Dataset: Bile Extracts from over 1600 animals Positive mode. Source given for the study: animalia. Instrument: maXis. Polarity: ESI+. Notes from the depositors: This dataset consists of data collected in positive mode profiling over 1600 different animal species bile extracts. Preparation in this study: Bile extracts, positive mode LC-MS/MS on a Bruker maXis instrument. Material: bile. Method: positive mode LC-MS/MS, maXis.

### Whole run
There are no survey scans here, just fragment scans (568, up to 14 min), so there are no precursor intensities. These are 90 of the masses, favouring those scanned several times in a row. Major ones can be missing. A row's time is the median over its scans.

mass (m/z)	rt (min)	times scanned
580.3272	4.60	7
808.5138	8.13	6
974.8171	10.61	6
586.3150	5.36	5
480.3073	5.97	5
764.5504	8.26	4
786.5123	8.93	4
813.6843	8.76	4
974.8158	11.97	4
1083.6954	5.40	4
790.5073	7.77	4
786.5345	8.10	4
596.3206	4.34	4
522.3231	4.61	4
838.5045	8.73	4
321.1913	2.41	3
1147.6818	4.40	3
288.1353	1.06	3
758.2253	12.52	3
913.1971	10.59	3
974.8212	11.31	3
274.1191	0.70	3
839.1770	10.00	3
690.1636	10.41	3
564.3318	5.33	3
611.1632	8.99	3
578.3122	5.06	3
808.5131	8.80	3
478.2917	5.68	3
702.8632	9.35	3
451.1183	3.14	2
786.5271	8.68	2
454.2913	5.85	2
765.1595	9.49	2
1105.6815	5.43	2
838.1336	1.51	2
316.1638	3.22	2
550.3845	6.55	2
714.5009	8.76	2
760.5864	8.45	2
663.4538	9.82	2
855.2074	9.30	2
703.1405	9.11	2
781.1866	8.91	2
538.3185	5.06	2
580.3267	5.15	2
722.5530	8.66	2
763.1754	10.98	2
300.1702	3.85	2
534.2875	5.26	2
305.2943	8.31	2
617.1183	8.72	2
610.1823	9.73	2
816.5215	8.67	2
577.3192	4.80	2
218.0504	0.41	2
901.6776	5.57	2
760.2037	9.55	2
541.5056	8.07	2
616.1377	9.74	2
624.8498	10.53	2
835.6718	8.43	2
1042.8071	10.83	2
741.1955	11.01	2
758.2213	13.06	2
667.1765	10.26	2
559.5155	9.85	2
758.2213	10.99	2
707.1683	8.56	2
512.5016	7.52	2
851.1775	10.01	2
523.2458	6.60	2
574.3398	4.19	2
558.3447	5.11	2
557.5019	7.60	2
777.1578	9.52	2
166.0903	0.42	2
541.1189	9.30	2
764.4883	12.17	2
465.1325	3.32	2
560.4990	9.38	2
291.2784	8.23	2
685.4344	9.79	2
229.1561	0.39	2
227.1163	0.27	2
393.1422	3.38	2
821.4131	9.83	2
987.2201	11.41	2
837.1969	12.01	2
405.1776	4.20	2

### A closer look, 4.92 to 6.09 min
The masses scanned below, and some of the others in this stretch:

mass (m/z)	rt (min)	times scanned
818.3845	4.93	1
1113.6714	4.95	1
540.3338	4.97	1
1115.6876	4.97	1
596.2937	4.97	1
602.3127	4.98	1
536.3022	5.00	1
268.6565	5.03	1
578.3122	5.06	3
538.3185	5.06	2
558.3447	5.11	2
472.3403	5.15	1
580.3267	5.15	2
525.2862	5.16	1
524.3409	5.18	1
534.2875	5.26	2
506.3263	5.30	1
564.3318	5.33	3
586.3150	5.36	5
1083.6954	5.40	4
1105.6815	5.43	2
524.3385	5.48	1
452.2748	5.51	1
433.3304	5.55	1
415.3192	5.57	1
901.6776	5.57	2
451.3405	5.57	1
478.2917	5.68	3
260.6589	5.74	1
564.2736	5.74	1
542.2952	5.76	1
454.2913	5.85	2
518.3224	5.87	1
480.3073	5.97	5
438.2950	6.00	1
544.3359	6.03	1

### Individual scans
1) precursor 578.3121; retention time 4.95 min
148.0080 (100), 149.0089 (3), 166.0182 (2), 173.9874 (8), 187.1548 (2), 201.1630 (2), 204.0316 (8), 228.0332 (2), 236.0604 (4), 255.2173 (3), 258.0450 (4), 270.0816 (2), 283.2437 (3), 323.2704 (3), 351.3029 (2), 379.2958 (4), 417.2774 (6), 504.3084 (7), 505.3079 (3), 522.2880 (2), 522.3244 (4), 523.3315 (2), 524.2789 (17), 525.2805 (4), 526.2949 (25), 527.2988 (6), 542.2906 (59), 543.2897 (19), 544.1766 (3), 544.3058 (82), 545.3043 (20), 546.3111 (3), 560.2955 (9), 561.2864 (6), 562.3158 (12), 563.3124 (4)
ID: Peaks explained: 561.2864 C29H46NaO7S+, 560.2955 C29H47NNaO6S+. Likely formula C29H49NO7S ([M+Na]+, ion C29H49NNaO7S+).

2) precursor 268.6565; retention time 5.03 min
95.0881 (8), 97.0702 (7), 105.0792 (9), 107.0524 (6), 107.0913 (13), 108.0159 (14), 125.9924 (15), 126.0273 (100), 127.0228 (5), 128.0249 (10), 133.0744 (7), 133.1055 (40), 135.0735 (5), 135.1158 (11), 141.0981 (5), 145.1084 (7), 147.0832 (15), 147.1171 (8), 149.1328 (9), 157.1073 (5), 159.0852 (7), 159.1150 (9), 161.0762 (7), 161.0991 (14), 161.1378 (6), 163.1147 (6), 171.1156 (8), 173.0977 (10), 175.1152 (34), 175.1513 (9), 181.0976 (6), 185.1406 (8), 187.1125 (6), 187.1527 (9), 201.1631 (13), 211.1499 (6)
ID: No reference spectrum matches. No formula scored well.

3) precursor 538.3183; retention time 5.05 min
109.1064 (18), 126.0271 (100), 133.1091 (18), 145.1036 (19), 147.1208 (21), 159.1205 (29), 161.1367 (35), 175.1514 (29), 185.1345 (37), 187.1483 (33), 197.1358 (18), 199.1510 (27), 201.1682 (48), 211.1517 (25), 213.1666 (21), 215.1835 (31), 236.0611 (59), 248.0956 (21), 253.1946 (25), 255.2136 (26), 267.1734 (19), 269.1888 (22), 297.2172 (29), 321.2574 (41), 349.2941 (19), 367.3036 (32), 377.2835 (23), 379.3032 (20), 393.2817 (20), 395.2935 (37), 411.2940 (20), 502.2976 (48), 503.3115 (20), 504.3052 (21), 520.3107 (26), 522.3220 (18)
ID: The ion is C29H48NO6S+. Estimated probability 0.95. Likely class: Steroids and steroid derivatives. A better scan would help confirm this.

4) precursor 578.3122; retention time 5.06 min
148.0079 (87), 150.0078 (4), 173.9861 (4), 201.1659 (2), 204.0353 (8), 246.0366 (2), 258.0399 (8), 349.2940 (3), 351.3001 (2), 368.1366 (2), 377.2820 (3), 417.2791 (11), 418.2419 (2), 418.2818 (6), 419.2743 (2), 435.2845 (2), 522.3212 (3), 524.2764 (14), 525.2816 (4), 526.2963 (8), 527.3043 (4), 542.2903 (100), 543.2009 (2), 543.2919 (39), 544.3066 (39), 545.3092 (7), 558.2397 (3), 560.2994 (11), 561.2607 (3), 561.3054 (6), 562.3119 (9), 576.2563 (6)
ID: Assigned ions: 560.2994 C29H47NNaO6S+, 418.2818 C21H40NO7+. Likely formula C29H49NO7S ([M+Na]+, ion C29H49NNaO7S+).

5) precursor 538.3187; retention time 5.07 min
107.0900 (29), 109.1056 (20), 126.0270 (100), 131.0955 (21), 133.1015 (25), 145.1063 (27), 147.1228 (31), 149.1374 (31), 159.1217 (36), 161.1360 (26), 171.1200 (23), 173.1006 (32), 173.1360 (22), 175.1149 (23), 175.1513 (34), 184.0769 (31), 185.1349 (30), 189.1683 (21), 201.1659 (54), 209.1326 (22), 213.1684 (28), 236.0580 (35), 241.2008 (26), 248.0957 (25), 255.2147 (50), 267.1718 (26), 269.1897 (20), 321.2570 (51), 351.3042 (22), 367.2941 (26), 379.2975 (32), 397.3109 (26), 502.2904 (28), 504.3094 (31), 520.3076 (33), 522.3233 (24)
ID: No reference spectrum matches. No formula scored well. Precursor loses H2O to 520.3076. Low-mass fragments fit 147.1228 C5H15N4O+, 133.1015 C10H13+.

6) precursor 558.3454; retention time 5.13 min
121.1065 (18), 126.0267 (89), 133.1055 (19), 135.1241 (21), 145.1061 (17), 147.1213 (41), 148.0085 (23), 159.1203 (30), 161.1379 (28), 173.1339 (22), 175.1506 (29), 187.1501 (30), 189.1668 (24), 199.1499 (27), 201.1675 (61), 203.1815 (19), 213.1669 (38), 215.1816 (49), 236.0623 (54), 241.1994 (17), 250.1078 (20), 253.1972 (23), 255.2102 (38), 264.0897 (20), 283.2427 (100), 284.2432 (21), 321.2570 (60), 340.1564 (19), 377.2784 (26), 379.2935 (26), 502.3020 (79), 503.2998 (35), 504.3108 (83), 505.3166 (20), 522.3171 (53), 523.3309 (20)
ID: Likely formula C29H51NO7S ([M+H]+, ion C29H52NO7S+). Estimated probability 0.92. Likely class: Steroids and steroid derivatives. A better scan would help confirm this.
Chance of each structure for C29H51NO7S [M+H]+:
- CC(CCC(O)C(C)C(=O)NCCS(=O)(=O)O)C1CCC2C3C(O)CC4CC(O)CCC4(C)C3CCC12C (in silico): 15%
- other: 85%

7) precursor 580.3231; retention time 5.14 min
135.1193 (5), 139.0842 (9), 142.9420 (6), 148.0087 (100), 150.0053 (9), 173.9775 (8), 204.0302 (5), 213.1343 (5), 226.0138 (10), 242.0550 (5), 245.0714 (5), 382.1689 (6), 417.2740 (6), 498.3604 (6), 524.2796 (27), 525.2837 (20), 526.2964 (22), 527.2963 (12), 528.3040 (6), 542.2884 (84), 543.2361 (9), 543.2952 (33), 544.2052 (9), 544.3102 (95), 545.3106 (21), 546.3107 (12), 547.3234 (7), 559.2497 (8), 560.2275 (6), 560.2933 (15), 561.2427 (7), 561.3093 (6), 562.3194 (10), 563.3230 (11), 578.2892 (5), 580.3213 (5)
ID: Comes out with scan 6, and the two masses fit one molecule, C29H51NO7S, as [M+H]+ there and [M+Na]+ here. So this ion is probably C29H51NNaO7S+.

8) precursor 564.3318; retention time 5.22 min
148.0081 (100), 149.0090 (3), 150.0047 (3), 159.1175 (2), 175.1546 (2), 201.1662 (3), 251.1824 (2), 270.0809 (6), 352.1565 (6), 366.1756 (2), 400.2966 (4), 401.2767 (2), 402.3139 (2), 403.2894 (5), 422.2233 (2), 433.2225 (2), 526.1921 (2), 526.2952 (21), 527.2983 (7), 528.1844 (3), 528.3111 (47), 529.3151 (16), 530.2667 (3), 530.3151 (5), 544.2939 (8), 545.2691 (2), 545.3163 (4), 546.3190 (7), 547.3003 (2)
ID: Fragment formulas: 546.3190 C29H49NNaO5S+, 270.0809 C12H16NO4S+. Likely formula C29H51NO6S ([M+Na]+, ion C29H51NNaO6S+). Much of the strong signal is not assigned to this ion.

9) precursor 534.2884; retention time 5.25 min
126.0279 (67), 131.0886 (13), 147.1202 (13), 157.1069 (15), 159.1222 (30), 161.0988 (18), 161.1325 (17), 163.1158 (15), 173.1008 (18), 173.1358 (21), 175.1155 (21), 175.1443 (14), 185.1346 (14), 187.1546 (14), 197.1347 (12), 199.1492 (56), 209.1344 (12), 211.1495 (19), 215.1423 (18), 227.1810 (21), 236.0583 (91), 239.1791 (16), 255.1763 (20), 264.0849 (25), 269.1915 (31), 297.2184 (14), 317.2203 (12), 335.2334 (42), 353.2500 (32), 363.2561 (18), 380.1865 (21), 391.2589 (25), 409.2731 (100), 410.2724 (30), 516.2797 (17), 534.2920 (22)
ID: Ion formula probably C27H45NNaO6S+. A better scan would help confirm this. Estimated probability 0.75.

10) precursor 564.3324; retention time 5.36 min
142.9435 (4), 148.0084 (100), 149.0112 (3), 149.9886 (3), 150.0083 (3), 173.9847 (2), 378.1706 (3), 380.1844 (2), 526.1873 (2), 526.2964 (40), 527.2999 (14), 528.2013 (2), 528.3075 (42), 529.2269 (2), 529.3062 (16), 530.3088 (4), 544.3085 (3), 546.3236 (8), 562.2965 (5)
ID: Likely formula C29H51NO6S ([M+Na]+, ion C29H51NNaO6S+). Much of the strong signal is not assigned to this ion.

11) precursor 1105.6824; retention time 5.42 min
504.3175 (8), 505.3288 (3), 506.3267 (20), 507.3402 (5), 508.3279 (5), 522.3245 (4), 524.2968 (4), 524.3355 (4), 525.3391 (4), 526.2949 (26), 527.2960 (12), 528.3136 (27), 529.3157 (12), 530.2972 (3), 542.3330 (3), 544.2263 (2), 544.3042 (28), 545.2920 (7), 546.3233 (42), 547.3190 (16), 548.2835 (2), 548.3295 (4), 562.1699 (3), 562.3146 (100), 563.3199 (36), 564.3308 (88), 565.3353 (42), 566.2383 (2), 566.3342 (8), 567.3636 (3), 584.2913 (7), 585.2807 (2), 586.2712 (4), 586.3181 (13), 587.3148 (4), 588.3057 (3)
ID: Ion formula probably C58H102N2NaO12S2+. Much of the strong signal is not assigned to this ion.

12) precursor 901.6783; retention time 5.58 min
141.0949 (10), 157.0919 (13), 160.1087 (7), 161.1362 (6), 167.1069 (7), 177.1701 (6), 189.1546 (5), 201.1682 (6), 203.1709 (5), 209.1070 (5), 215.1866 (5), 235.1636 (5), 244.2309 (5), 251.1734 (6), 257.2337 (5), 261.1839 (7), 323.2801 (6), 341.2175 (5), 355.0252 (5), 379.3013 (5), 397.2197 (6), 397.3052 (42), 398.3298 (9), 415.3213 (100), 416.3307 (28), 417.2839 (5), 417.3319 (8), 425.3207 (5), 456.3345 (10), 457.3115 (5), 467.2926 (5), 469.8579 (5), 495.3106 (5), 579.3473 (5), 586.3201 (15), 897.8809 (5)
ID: Ion formula probably C54H93O10+. A better scan would help confirm this. Estimated probability 0.75.
Chance of each structure for C27H46O5 [2M+H]+:
- 3alpha,7alpha,24-trihydroxy-5beta-cholestan-26-oic acid, CC(CCC(O)C(C)C(=O)O)C1CCC2C3C(O)CC4CC(O)CCC4(C)C3CCC12C: 13%
- CC(CCC(O)C(C)C(=O)O)C1CCC2C3CC(O)C4CC(O)CCC4(C)C3CCC12C: 4%
- 3alpha,12alpha,24R-Trihydroxy-5beta-cholestan-26-oic acid, CC(CCC(O)C(C)C(=O)O)C1CCC2C3CCC4CC(O)CCC4(C)C3CC(O)C12C: 4%
- other: 79%

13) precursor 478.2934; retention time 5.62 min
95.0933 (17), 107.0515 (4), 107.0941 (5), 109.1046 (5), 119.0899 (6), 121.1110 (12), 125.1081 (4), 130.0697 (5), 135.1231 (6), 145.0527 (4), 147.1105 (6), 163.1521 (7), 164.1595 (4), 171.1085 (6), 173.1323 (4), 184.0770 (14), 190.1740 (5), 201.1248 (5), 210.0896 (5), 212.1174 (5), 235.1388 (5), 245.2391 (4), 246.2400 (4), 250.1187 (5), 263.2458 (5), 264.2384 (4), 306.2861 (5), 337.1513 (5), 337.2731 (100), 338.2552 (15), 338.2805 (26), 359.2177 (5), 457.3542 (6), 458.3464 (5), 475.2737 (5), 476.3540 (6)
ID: Assigned ions: 338.2805 C17H41NO3P+, 337.2731 C21H37O3+, 250.1187 C10H21NO4P+, 184.0770 C12H10NO+. Ion formula probably C23H45NO7P+. Estimated probability 0.88. Likely class: Glycerophospholipids.

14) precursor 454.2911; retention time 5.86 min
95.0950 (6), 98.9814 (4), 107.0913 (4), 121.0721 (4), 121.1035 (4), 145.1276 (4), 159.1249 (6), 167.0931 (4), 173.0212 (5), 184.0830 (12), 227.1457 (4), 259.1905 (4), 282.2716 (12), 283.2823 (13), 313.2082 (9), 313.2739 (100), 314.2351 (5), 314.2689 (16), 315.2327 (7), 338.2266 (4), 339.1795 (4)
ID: Peaks explained: 314.2689 C18H36NO3+, 313.2739 C19H37O3+, 259.1905 C14H27O4+, 173.0212 C3H10O6P+. LPE 16:0, C21H44NO7P, [M+H]+; lysophosphatidylethanolamine by its class-specific fragments.

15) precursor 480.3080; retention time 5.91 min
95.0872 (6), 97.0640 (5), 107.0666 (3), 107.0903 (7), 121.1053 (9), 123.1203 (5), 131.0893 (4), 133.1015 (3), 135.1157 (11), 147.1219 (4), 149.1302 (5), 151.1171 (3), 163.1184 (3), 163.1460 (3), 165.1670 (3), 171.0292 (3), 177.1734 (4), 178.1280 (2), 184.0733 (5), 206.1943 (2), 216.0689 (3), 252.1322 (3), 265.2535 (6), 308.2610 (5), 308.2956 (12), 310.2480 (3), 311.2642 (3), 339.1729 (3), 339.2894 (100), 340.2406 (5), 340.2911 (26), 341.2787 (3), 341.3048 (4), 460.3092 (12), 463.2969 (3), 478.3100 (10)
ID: Fragment formulas: 339.2894 C21H39O3+, 308.2956 C20H38NO+. Level 3: LPE 18:1 | C23H46NO7P | [M+H]+.

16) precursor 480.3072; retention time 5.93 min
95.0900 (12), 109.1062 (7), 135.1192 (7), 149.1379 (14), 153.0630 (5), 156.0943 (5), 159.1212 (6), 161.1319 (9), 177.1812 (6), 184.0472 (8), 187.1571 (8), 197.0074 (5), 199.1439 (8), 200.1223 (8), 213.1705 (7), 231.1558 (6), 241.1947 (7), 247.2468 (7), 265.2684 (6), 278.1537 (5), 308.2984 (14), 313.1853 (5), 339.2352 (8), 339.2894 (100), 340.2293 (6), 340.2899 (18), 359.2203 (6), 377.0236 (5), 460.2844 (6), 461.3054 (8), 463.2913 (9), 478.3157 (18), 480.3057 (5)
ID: Assigned ions: 359.2203 C15H36O7P+, 339.2894 C21H39O3+, 278.1537 C12H25NO4P+, 241.1947 C18H25+, 161.1319 C12H17+. Lipid: LPE 18:1 (C23H46NO7P, [M+H]+).

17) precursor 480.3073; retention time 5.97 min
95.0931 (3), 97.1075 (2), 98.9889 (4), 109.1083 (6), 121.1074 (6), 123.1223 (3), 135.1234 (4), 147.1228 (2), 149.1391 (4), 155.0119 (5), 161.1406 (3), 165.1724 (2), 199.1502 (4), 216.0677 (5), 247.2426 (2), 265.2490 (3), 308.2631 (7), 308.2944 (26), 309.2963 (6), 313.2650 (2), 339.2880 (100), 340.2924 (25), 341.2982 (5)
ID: Assigned product ions: 339.2880 C21H39O3+, 308.2944 C20H38NO+. Lipid: LPE 18:1 (C23H46NO7P, [M+H]+).

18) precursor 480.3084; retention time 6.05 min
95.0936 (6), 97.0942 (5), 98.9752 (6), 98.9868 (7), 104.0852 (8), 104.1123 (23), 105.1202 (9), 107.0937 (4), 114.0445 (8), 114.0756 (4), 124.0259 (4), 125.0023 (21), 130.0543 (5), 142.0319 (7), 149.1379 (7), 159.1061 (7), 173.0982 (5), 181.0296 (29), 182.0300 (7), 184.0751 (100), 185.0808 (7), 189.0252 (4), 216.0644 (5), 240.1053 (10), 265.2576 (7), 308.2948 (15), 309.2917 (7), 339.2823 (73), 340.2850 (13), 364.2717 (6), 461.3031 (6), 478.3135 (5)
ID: Peaks explained: 308.2948 C20H38NO+, 184.0751 C12H10NO+. The ion is C23H47NO7P+. Estimated probability 0.96. Likely class: Glycerophospholipids.

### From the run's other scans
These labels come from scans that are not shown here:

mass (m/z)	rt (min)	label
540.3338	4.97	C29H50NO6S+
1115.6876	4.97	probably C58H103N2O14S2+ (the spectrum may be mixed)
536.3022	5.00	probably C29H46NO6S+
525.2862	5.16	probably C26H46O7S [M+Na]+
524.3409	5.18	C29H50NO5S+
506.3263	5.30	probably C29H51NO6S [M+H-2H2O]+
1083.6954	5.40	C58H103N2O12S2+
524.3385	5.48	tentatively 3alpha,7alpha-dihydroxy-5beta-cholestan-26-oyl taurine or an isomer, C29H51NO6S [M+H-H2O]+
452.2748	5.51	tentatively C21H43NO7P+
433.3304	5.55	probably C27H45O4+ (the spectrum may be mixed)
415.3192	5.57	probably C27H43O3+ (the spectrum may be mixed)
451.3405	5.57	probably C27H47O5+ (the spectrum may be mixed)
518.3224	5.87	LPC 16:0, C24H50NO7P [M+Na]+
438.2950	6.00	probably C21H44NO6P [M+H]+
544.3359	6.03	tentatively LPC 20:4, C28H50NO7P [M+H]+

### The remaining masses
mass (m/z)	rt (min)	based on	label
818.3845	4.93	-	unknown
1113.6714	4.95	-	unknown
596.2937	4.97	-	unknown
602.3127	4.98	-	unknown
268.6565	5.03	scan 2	unknown
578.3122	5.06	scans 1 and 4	probably C29H49NO7S [M+Na]+
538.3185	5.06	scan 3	probably C29H48NO6S+
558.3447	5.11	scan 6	probably C29H51NO7S [M+H]+
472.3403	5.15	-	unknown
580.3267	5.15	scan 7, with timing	probably [M+Na]+ of the molecule that gives 558.3447 (C29H51NO7S)
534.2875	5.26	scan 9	tentatively C27H45NNaO6S+
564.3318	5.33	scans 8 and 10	probably C29H51NO6S [M+Na]+ (the spectrum may be mixed)
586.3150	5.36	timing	probably [M+2Na-H]+ of the molecule that gives 564.3318 (C29H51NO6S)
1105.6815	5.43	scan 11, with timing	probably [2M+Na]+ of the molecule that gives 524.3385 (C29H51NO6S)
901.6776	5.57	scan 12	tentatively C54H93O10+
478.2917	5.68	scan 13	tentatively C23H45NO7P+
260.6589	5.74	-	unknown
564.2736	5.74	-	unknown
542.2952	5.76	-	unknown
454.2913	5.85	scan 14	LPE 16:0, C21H44NO7P [M+H]+
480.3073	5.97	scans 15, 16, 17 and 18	LPE 18:1, C23H46NO7P [M+H]+

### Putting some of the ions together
- At 5.11 min, 2 masses probably come from one molecule, C29H51NO7S: 558.3447 [M+H]+ and 580.3267 [M+Na]+.
- At 5.33 min, 2 masses probably come from one molecule, C29H51NO6S: 564.3318 [M+Na]+ and 586.3150 [M+2Na-H]+.
- At 5.48 min, 2 masses probably come from one molecule, tentatively 3alpha,7alpha-dihydroxy-5beta-cholestan-26-oyl taurine or an isomer (C29H51NO6S): 524.3385 [M+H-H2O]+ and 1105.6815 [2M+Na]+.